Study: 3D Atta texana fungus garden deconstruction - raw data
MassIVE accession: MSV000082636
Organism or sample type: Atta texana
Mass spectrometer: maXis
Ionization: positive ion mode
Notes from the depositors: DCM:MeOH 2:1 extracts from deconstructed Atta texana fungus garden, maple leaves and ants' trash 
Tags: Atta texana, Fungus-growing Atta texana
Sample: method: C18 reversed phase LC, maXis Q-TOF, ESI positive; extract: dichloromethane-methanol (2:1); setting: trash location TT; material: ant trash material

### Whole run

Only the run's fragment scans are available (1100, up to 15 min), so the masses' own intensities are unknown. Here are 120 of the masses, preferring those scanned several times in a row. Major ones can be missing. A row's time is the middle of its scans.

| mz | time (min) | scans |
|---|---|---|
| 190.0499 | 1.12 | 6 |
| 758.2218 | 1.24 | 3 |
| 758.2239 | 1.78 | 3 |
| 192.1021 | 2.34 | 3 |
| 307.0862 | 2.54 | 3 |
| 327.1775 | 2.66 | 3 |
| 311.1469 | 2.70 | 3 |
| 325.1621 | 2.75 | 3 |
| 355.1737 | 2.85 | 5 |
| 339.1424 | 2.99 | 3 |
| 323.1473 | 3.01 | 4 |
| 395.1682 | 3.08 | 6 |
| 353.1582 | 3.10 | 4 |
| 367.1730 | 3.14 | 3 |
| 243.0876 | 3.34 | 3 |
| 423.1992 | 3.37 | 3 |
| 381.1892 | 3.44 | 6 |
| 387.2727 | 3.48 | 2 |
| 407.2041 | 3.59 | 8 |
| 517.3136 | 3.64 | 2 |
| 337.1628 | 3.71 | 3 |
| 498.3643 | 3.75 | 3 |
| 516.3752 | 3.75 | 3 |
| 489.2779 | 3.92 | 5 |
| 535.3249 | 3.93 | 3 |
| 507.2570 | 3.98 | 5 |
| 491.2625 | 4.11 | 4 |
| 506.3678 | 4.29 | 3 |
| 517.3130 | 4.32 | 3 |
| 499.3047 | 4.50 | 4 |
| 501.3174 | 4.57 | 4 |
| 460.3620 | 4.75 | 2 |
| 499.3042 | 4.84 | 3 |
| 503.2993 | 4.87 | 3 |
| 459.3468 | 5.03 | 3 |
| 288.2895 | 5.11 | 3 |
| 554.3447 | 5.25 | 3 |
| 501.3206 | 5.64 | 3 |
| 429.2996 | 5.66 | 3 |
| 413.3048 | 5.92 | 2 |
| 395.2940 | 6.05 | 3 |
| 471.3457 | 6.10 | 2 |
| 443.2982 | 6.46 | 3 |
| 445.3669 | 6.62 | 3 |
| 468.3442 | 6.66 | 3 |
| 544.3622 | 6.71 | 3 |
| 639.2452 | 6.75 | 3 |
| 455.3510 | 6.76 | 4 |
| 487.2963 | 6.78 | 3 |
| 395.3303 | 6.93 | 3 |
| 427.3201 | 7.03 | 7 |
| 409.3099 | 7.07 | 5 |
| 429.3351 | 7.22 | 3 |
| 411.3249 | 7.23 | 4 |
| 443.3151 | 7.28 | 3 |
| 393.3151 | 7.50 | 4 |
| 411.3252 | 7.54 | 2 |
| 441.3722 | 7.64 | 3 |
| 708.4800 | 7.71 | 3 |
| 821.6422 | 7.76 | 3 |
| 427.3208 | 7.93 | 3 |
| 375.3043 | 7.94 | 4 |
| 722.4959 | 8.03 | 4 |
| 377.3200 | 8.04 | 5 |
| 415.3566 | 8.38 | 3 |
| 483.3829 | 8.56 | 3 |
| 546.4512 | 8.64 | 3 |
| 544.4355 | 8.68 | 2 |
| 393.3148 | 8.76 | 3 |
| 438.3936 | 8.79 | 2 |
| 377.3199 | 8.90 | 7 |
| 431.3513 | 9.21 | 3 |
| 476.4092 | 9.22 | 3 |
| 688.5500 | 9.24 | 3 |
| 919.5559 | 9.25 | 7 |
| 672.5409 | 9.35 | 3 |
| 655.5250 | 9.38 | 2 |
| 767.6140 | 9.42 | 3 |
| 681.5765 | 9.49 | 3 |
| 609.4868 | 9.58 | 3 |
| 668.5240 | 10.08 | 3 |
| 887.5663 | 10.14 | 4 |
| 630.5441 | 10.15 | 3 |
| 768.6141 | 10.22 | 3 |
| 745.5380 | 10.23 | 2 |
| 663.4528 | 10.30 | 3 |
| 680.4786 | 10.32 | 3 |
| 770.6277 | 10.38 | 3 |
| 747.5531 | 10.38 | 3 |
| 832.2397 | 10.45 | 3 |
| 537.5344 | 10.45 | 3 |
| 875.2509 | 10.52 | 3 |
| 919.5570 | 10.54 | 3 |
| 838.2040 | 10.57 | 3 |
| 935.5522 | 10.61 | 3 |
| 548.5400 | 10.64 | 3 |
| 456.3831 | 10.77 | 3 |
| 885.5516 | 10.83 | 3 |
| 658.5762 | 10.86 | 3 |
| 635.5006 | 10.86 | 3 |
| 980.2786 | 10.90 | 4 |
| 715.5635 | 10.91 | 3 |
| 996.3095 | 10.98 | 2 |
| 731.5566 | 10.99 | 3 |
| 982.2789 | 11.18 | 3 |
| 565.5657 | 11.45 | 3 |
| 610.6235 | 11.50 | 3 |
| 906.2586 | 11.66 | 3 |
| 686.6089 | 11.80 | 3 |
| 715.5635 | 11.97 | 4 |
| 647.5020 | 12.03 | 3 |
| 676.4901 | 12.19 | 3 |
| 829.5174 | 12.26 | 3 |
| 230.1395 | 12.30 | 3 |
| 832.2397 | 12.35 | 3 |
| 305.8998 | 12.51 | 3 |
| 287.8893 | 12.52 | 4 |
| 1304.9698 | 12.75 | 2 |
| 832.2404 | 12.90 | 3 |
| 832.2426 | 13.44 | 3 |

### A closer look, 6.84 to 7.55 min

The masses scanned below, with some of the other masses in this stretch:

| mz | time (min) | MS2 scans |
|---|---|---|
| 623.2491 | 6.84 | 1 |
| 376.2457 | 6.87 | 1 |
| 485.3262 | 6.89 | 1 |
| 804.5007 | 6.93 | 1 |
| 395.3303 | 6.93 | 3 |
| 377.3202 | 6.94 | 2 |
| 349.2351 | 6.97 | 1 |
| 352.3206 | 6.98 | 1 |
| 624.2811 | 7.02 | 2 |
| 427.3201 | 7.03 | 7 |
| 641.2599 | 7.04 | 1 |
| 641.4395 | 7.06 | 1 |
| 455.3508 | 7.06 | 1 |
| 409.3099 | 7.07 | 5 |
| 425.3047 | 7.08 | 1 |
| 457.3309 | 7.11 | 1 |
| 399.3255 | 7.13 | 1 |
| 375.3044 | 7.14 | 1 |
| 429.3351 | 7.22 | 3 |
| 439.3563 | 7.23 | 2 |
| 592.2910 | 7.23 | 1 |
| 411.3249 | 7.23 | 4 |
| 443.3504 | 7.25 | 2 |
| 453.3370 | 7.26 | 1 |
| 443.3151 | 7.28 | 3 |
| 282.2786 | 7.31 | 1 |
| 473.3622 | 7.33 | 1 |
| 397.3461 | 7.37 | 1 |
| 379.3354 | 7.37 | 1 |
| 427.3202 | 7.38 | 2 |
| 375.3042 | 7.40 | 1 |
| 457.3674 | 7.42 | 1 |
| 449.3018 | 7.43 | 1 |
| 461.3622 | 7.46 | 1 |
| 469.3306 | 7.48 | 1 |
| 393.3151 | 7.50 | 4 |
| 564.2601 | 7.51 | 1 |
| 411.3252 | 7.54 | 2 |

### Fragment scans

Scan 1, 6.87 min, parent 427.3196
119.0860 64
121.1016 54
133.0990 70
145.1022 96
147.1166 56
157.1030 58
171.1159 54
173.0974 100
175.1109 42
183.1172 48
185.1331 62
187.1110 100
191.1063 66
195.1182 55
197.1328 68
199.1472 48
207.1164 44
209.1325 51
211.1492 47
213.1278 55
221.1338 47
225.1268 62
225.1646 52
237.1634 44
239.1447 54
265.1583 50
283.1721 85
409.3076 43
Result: Best ion formula, uncertain: C28H43O3+. Confidence 0.83.
Fragment ions:
- 119.0860 C9H11+
- 121.1016 C9H13+
- 147.1166 C11H15+
- 171.1159 C13H15+
- 175.1109 C12H15O+
- 183.1172 C14H15+
- 185.1331 C14H17+
- 187.1110 C13H15O+
- 191.1063 C12H15O2+
- 197.1328 C15H17+
- 199.1472 C15H19+
- 207.1164 C16H15+
- 209.1325 C16H17+
- 213.1278 C15H17O+
- 225.1268 C16H17O+
- 225.1646 C17H21+
- 237.1634 C18H21+ loss of C10H22O3
- 409.3076 C28H41O2+ loss of H2O

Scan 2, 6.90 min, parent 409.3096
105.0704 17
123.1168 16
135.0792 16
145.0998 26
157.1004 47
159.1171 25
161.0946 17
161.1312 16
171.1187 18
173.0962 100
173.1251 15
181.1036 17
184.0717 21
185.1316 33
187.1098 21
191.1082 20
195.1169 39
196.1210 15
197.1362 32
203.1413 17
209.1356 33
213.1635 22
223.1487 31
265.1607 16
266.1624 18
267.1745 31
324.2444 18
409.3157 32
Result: Ion formula C28H41O2+; adduct and structure open.

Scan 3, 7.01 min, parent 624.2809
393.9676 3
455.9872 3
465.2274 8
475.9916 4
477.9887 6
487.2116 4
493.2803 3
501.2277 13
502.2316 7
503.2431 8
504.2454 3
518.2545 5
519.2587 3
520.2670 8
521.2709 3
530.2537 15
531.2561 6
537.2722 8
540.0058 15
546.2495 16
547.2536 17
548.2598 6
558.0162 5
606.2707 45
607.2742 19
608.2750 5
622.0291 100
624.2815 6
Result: Best ion formula, uncertain: C35H38N5O6+. Another ion of the same compound would help confirm this.

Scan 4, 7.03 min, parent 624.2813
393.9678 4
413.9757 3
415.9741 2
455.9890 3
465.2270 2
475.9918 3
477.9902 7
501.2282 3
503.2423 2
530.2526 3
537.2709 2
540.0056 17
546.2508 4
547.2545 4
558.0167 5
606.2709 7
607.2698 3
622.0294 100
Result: Best ion formula, uncertain: C35H38N5O6+. Another ion of the same compound would help confirm this. Some main peaks are unassigned, so the spectrum may be mixed.

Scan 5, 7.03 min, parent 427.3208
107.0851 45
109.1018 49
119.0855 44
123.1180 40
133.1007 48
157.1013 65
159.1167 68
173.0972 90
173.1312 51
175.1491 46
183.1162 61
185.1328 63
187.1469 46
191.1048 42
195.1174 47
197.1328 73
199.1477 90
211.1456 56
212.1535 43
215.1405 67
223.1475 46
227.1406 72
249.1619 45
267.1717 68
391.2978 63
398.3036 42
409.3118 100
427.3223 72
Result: Best ion formula, uncertain: C28H43O3+. Confidence 0.81.
Fragment ions:
- 107.0851 C8H11+
- 109.1018 C8H13+
- 119.0855 C9H11+
- 133.1007 C10H13+
- 157.1013 C12H13+
- 159.1167 C12H15+
- 183.1162 C14H15+
- 185.1328 C14H17+
- 195.1174 C15H15+
- 197.1328 C15H17+
- 199.1477 C15H19+
- 223.1475 C17H19+
- 391.2978 C28H39O+ loss of 2 H2O
- 409.3118 C28H41O2+ loss of H2O
- 427.3223 C28H43O3+ (precursor)

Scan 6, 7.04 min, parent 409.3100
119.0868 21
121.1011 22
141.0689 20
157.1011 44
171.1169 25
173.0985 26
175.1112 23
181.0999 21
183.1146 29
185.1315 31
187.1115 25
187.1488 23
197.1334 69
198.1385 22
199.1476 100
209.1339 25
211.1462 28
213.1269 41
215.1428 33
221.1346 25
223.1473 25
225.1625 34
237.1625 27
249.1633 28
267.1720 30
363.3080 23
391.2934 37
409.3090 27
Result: Best ion formula, uncertain: C28H41O2+. Confidence 0.62.
Fragment ions:
- 121.1011 C9H13+
- 141.0689 C11H9+
- 157.1011 C12H13+
- 171.1169 C13H15+
- 175.1112 C12H15O+
- 185.1315 C14H17+
- 187.1115 C13H15O+
- 187.1488 C14H19+
- 199.1476 C15H19+
- 213.1269 C15H17O+ loss of C13H24O
- 215.1428 C15H19O+ loss of C13H22O
- 223.1473 C17H19+ loss of C11H22O2
- 225.1625 C17H21+ loss of C11H20O2
- 237.1625 C18H21+ loss of C10H20O2
- 249.1633 C19H21+ loss of C9H20O2
- 409.3090 C28H41O2+ (precursor)
Candidates for C28H40O2 [M+H]+, with the chance of each:
- 0.19 Ganodermaside B, CC(C)C(C)C=CC(C)C1CC(O)C2=C3C=CC4=CC(=O)CCC4(C)C3CCC21C
- 0.04 CC(C)C(C)C=CC(C)C1CC(O)C2=C3C(=O)C=C4C=CCCC4(C)C3CCC21C
- 0.03 gymnasterone C, CC(C)C(C)C=CC(C)C1CC(=O)C2=C3C=CC4=CC(O)CCC4(C)C3CCC21C
- 0.74 none of these

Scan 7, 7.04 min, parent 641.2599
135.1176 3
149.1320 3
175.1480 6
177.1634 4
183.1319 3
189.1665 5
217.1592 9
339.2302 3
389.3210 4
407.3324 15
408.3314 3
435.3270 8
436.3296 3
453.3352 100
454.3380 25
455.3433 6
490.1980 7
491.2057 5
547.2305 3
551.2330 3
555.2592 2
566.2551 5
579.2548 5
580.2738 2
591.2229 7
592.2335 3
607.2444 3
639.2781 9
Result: Best ion formula, uncertain: C35H37N4O8+. This scan alone may not settle the call. Some main peaks are unassigned, so the spectrum may be mixed.

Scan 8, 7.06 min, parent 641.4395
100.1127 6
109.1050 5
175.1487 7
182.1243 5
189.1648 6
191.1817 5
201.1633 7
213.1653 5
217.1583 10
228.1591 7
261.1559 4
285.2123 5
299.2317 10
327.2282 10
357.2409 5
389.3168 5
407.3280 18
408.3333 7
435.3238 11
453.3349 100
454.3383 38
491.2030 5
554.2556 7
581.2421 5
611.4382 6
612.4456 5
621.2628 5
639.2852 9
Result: C39H61O7+; most likely C39H60O7 as [M+H]+. No structure assigned. Confidence 0.91. Class: Prenol lipids.
Fragment ions:
- 175.1487 C13H19+
- 201.1633 C15H21+
- 217.1583 C15H21O+
- 357.2409 C23H33O3+
- 435.3238 C30H43O2+
- 453.3349 C30H45O3+ loss of C9H16O4

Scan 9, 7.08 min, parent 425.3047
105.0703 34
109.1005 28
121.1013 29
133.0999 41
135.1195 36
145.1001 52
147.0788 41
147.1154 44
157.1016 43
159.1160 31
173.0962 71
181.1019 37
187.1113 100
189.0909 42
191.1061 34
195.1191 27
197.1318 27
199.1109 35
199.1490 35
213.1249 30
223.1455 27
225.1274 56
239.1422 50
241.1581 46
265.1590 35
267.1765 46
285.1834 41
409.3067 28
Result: Best ion formula, uncertain: C28H41O3+. Confidence 0.83.
Fragment ions:
- 105.0703 C8H9+
- 109.1005 C8H13+
- 121.1013 C9H13+
- 145.1001 C11H13+
- 157.1016 C12H13+
- 159.1160 C12H15+
- 173.0962 C12H13O+
- 181.1019 C14H13+
- 187.1113 C13H15O+
- 189.0909 C12H13O2+
- 191.1061 C12H15O2+
- 197.1318 C15H17+
- 199.1109 C14H15O+
- 199.1490 C15H19+
- 225.1274 C16H17O+
- 239.1422 C17H19O+ loss of C11H22O2
- 241.1581 C17H21O+ loss of C11H20O2
- 265.1590 C19H21O+ loss of C9H20O2
- 285.1834 C19H25O2+ loss of C9H16O

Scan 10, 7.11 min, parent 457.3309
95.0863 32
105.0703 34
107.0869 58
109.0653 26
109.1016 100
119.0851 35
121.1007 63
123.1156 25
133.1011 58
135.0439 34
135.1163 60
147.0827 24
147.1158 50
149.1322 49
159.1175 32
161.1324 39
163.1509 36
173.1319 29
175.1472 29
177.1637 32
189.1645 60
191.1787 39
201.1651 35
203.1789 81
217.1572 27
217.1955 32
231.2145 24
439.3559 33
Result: Ion formula C29H45O4+; adduct and structure open. Confidence 0.91.
Fragment ions:
- 95.0863 C7H11+
- 105.0703 C8H9+
- 109.0653 C7H9O+
- 109.1016 C8H13+
- 119.0851 C9H11+
- 121.1007 C9H13+
- 133.1011 C10H13+
- 135.0439 C8H7O2+
- 135.1163 C10H15+
- 147.1158 C11H15+
- 149.1322 C11H17+
- 159.1175 C12H15+
- 161.1324 C12H17+
- 173.1319 C13H17+
- 175.1472 C13H19+
- 177.1637 C13H21+
- 189.1645 C14H21+
- 191.1787 C14H23+
- 203.1789 C15H23+
- 217.1955 C16H25+

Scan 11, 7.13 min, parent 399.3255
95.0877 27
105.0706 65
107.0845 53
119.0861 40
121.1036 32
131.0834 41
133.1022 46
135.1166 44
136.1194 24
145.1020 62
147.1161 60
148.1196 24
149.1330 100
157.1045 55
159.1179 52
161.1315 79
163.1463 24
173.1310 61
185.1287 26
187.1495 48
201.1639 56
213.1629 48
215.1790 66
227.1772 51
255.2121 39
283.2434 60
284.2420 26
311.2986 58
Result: Ion formula C27H43O2+; adduct and structure open.

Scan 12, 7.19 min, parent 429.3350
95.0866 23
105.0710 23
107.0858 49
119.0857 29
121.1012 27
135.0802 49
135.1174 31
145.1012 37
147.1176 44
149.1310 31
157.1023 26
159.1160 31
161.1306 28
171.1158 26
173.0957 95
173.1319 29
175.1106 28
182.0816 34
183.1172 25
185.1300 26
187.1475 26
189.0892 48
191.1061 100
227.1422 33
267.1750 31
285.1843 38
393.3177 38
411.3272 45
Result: C28H45O3+; most likely C28H44O3 as [M+H]+. No structure assigned. Confidence 0.87.
Fragment ions:
- 107.0858 C8H11+
- 119.0857 C9H11+
- 121.1012 C9H13+
- 135.0802 C9H11O+
- 135.1174 C10H15+
- 145.1012 C11H13+
- 147.1176 C11H15+
- 159.1160 C12H15+
- 171.1158 C13H15+
- 173.0957 C12H13O+
- 173.1319 C13H17+
- 175.1106 C12H15O+
- 183.1172 C14H15+
- 187.1475 C14H19+
- 191.1061 C12H15O2+
- 227.1422 C16H19O+
- 285.1843 C19H25O2+ loss of C9H20O
- 411.3272 C28H43O2+ loss of H2O

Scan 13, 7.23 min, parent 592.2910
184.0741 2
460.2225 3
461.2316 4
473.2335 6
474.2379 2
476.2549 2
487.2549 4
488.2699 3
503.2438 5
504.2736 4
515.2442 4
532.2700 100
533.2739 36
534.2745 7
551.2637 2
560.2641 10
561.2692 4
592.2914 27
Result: C35H38N5O4+; most likely C35H37N5O4 as [M+H]+. No structure assigned. Confidence 0.73. Class: Tetrapyrroles and derivatives.
Fragment ions:
- 473.2335 C31H29N4O+ loss of C4H9NO3
- 503.2438 C32H31N4O2+ loss of C3H7NO2
- 532.2700 C33H34N5O2+ loss of C2H4O2
- 560.2641 C34H34N5O3+ loss of CH4O
- 592.2914 C35H38N5O4+ (precursor)

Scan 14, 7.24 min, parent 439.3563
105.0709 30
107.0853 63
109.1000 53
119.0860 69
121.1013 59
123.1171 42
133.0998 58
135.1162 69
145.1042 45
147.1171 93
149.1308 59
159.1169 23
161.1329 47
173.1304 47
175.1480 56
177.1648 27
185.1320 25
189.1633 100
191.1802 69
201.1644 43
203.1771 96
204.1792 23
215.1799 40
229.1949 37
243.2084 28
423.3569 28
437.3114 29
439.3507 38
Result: Ion formula C30H47O2+; adduct and structure open. Confidence 1.00.
Fragment ions:
- 107.0853 C8H11+
- 119.0860 C9H11+
- 121.1013 C9H13+
- 123.1171 C9H15+
- 135.1162 C10H15+
- 147.1171 C11H15+
- 159.1169 C12H15+
- 161.1329 C12H17+
- 175.1480 C13H19+
- 185.1320 C14H17+
- 189.1633 C14H21+
- 191.1802 C14H23+
- 201.1644 C15H21+
- 215.1799 C16H23+
- 229.1949 C17H25+

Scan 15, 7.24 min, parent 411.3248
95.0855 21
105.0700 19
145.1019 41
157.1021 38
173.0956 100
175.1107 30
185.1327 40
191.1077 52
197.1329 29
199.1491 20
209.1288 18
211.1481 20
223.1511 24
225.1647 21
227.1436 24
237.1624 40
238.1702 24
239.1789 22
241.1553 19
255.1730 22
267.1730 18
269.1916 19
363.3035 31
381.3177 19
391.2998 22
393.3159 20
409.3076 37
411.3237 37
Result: Appears at about the same time as scan 12, and the two masses fit one molecule, C28H44O3, as [M+H]+ there and [M+H-H2O]+ here. That would make the ion C28H43O2+.
Fragment ions:
- 95.0855 C7H11+
- 105.0700 C8H9+
- 145.1019 C11H13+
- 173.0956 C12H13O+
- 175.1107 C12H15O+
- 185.1327 C14H17+
- 197.1329 C15H17+
- 211.1481 C16H19+
- 225.1647 C17H21+ loss of C11H22O2
- 227.1436 C16H19O+ loss of C12H24O
- 237.1624 C18H21+ loss of C10H22O2
- 238.1702 C18H22+•
- 239.1789 C18H23+ loss of C10H20O2
- 255.1730 C18H23O+ loss of C10H20O
- 267.1730 C19H23O+ loss of C9H20O
- 363.3035 C27H39+ loss of CH4O2
- 393.3159 C28H41O+ loss of H2O
- 411.3237 C28H43O2+ (precursor)

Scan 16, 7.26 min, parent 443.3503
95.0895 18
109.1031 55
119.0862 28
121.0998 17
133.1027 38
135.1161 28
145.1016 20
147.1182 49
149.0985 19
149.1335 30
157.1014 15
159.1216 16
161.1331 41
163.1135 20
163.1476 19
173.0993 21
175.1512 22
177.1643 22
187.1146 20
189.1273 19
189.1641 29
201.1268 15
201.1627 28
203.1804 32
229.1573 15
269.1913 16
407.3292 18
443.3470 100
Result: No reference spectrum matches. No confident formula. Mass differences fit 2 H2O to 407.3292. Low-mass fragments fit 163.1476 C12H19+, 161.1331 C12H17+, 157.1014 C12H13+, 145.1016 C11H13+, 135.1161 C10H15+, 119.0862 C9H11+.

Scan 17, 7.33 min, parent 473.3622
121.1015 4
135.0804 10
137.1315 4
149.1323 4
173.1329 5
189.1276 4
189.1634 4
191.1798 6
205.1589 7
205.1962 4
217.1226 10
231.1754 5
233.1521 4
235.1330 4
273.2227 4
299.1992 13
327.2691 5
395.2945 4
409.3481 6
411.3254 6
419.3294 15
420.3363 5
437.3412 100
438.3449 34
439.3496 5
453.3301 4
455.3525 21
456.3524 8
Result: C30H49O4+; most likely C30H48O4 as [M+H]+. No structure assigned. Confidence 0.98.
Fragment ions:
- 135.0804 C9H11O+
- 137.1315 C10H17+
- 173.1329 C13H17+
- 189.1634 C14H21+
- 191.1798 C14H23+
- 205.1589 C14H21O+
- 217.1226 C14H17O2+
- 235.1330 C14H19O3+
- 299.1992 C20H27O2+ loss of C10H22O2
- 327.2691 C23H35O+ loss of C7H14O3
- 409.3481 C29H45O+ loss of CH2O2 + H2O
- 411.3254 C28H43O2+ loss of C2H6O2
- 419.3294 C30H43O+ loss of 3 H2O
- 437.3412 C30H45O2+ loss of 2 H2O
- 455.3525 C30H47O3+ loss of H2O

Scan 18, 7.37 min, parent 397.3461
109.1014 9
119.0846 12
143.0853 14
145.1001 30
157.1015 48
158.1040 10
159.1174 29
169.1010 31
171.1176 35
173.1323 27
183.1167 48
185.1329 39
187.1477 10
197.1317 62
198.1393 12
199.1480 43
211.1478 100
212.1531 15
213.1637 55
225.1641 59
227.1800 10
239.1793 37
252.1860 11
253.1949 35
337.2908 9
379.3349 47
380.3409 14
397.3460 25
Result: Ion formula C28H45O+; adduct and structure open. Confidence 1.00. Class: Steroids and steroid derivatives.
Fragment ions:
- 109.1014 C8H13+
- 119.0846 C9H11+
- 143.0853 C11H11+
- 145.1001 C11H13+
- 157.1015 C12H13+
- 159.1174 C12H15+
- 169.1010 C13H13+
- 171.1176 C13H15+
- 173.1323 C13H17+
- 183.1167 C14H15+
- 185.1329 C14H17+
- 187.1477 C14H19+
- 197.1317 C15H17+
- 198.1393 C15H18+•
- 199.1480 C15H19+ loss of C13H26O
- 211.1478 C16H19+ loss of C12H26O
- 213.1637 C16H21+ loss of C12H24O
- 225.1641 C17H21+ loss of C11H24O
- 227.1800 C17H23+ loss of C11H22O
- 239.1793 C18H23+ loss of C10H22O
- 252.1860 C19H24+•
- 253.1949 C19H25+ loss of C9H20O
- 379.3349 C28H43+ loss of H2O
- 397.3460 C28H45O+ (precursor)

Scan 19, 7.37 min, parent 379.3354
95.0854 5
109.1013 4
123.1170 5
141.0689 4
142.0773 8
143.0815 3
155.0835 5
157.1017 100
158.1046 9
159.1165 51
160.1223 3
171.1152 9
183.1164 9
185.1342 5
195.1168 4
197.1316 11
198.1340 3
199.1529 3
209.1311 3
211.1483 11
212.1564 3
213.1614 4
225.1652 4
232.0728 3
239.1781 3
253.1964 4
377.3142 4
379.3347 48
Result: Best ion formula, uncertain: C28H43+. Confidence 0.77.
Fragment ions:
- 95.0854 C7H11+
- 109.1013 C8H13+
- 123.1170 C9H15+
- 157.1017 C12H13+
- 159.1165 C12H15+
- 183.1164 C14H15+ loss of C14H28
- 197.1316 C15H17+ loss of C13H26
- 211.1483 C16H19+ loss of C12H24
- 379.3347 C28H43+ (precursor)
Candidates, with the chance of each:
- 0.07 Cc1c2c(cc3c1CCC1(C)C3CCC1C(C)CCC(C)C(C)C)CC(O)CC2 as [M+H-H2O]+
- 0.06 Cc1c2c(cc3c1CCC1(C)C3CCC1C(C)CCC(C)C(C)C)CCC=C2 as [M+H]+
- 0.87 none of these

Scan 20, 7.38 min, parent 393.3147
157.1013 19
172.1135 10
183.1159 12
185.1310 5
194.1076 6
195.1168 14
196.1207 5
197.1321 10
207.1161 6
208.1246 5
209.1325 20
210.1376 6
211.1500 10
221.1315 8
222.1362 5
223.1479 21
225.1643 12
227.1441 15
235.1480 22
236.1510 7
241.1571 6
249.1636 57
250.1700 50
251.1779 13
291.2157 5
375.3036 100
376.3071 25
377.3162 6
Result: Ion formula C28H41O+; adduct and structure open. Confidence 0.95.
Fragment ions:
- 157.1013 C12H13+
- 183.1159 C14H15+
- 195.1168 C15H15+ loss of C13H26O
- 197.1321 C15H17+ loss of C13H24O
- 207.1161 C16H15+ loss of C12H26O
- 209.1325 C16H17+ loss of C12H24O
- 221.1315 C17H17+ loss of C11H24O
- 223.1479 C17H19+ loss of C11H22O
- 225.1643 C17H21+ loss of C11H20O
- 235.1480 C18H19+ loss of C10H22O
- 249.1636 C19H21+ loss of C9H20O
- 251.1779 C19H23+ loss of C9H18O
- 375.3036 C28H39+ loss of H2O

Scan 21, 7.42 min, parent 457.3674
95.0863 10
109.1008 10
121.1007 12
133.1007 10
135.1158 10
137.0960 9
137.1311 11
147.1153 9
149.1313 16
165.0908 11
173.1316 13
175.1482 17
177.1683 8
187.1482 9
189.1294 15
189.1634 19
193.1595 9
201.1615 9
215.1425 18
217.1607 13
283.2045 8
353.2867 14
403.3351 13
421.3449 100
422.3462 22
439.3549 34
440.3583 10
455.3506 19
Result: Ion formula C30H49O3+; adduct and structure open. Confidence 1.00.
Fragment ions:
- 95.0863 C7H11+
- 109.1008 C8H13+
- 121.1007 C9H13+
- 133.1007 C10H13+
- 135.1158 C10H15+
- 137.0960 C9H13O+
- 165.0908 C10H13O2+
- 173.1316 C13H17+
- 175.1482 C13H19+
- 187.1482 C14H19+
- 189.1634 C14H21+
- 193.1595 C13H21O+
- 215.1425 C15H19O+
- 283.2045 C20H27O+ loss of C10H22O2
- 403.3351 C30H43+ loss of 3 H2O
- 421.3449 C30H45O+ loss of 2 H2O
- 439.3549 C30H47O2+ loss of H2O

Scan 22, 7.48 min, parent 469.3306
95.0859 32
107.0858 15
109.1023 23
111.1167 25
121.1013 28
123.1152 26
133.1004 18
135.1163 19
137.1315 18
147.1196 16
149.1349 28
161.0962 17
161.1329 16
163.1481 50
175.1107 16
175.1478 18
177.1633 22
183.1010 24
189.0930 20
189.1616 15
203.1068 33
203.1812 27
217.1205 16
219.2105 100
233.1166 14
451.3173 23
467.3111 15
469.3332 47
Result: Ion formula C30H45O4+; adduct and structure open. Confidence 1.00. Class: Prenol lipids.
Fragment ions:
- 95.0859 C7H11+
- 107.0858 C8H11+
- 111.1167 C8H15+
- 121.1013 C9H13+
- 133.1004 C10H13+
- 135.1163 C10H15+
- 137.1315 C10H17+
- 161.0962 C11H13O+
- 161.1329 C12H17+
- 163.1481 C12H19+
- 175.1107 C12H15O+
- 175.1478 C13H19+
- 177.1633 C13H21+
- 183.1010 C10H15O3+
- 203.1068 C13H15O2+
- 219.2105 C16H27+
- 233.1166 C14H17O3+
- 469.3332 C30H45O4+ (precursor)

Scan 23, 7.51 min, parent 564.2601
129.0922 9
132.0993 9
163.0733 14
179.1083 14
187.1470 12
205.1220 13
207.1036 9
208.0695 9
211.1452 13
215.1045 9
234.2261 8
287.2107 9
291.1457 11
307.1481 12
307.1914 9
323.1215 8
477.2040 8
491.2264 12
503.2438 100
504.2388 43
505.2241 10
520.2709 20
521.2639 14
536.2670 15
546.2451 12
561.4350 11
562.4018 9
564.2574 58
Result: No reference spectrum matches. No confident formula. Mass differences fit CO to 536.2670, CO2 to 520.2709, C2H4O2 to 504.2388.

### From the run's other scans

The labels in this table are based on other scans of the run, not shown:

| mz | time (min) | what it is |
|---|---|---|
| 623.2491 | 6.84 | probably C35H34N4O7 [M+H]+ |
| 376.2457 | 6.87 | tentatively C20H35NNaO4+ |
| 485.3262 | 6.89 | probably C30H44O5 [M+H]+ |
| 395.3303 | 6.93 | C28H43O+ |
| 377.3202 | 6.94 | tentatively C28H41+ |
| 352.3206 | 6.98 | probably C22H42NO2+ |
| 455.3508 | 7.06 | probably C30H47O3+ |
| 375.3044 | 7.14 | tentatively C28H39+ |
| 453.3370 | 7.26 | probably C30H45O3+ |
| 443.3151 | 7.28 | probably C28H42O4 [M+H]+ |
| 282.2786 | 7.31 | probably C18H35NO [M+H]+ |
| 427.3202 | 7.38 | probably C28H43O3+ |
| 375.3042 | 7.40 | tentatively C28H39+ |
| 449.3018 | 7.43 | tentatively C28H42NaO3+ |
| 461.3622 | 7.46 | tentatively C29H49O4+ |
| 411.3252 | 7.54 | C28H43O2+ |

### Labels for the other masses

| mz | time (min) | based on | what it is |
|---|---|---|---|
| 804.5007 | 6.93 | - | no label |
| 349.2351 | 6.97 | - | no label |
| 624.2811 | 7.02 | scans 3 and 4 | tentatively C35H38N5O6+ |
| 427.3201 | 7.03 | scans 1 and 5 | tentatively C28H43O3+ |
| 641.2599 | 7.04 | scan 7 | tentatively C35H37N4O8+ (the spectrum may be mixed) |
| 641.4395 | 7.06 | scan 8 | probably C39H60O7 [M+H]+ |
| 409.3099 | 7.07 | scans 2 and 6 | probably C28H41O2+ |
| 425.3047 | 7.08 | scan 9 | tentatively C28H41O3+ |
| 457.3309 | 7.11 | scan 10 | C29H45O4+ |
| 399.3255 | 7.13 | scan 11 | probably C27H43O2+ |
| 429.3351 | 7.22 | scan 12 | probably C28H44O3 [M+H]+ |
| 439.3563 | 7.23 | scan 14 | C30H47O2+ |
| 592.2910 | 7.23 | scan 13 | probably C35H37N5O4 [M+H]+ |
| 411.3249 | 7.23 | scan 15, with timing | probably [M+H-H2O]+ of the molecule that gives 429.3351 (C28H44O3) |
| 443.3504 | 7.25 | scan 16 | no label |
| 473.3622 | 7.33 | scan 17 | probably C30H48O4 [M+H]+ |
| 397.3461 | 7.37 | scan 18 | C28H45O+ |
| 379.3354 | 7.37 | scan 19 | tentatively C28H43+ |
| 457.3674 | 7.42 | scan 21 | C30H49O3+ |
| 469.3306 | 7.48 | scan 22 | C30H45O4+ |
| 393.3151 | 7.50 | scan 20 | C28H41O+ |
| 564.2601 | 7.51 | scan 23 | no label |

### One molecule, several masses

- At 7.22 min, 2 masses probably come from one molecule, C28H44O3: 429.3351 [M+H]+ and 411.3249 [M+H-H2O]+.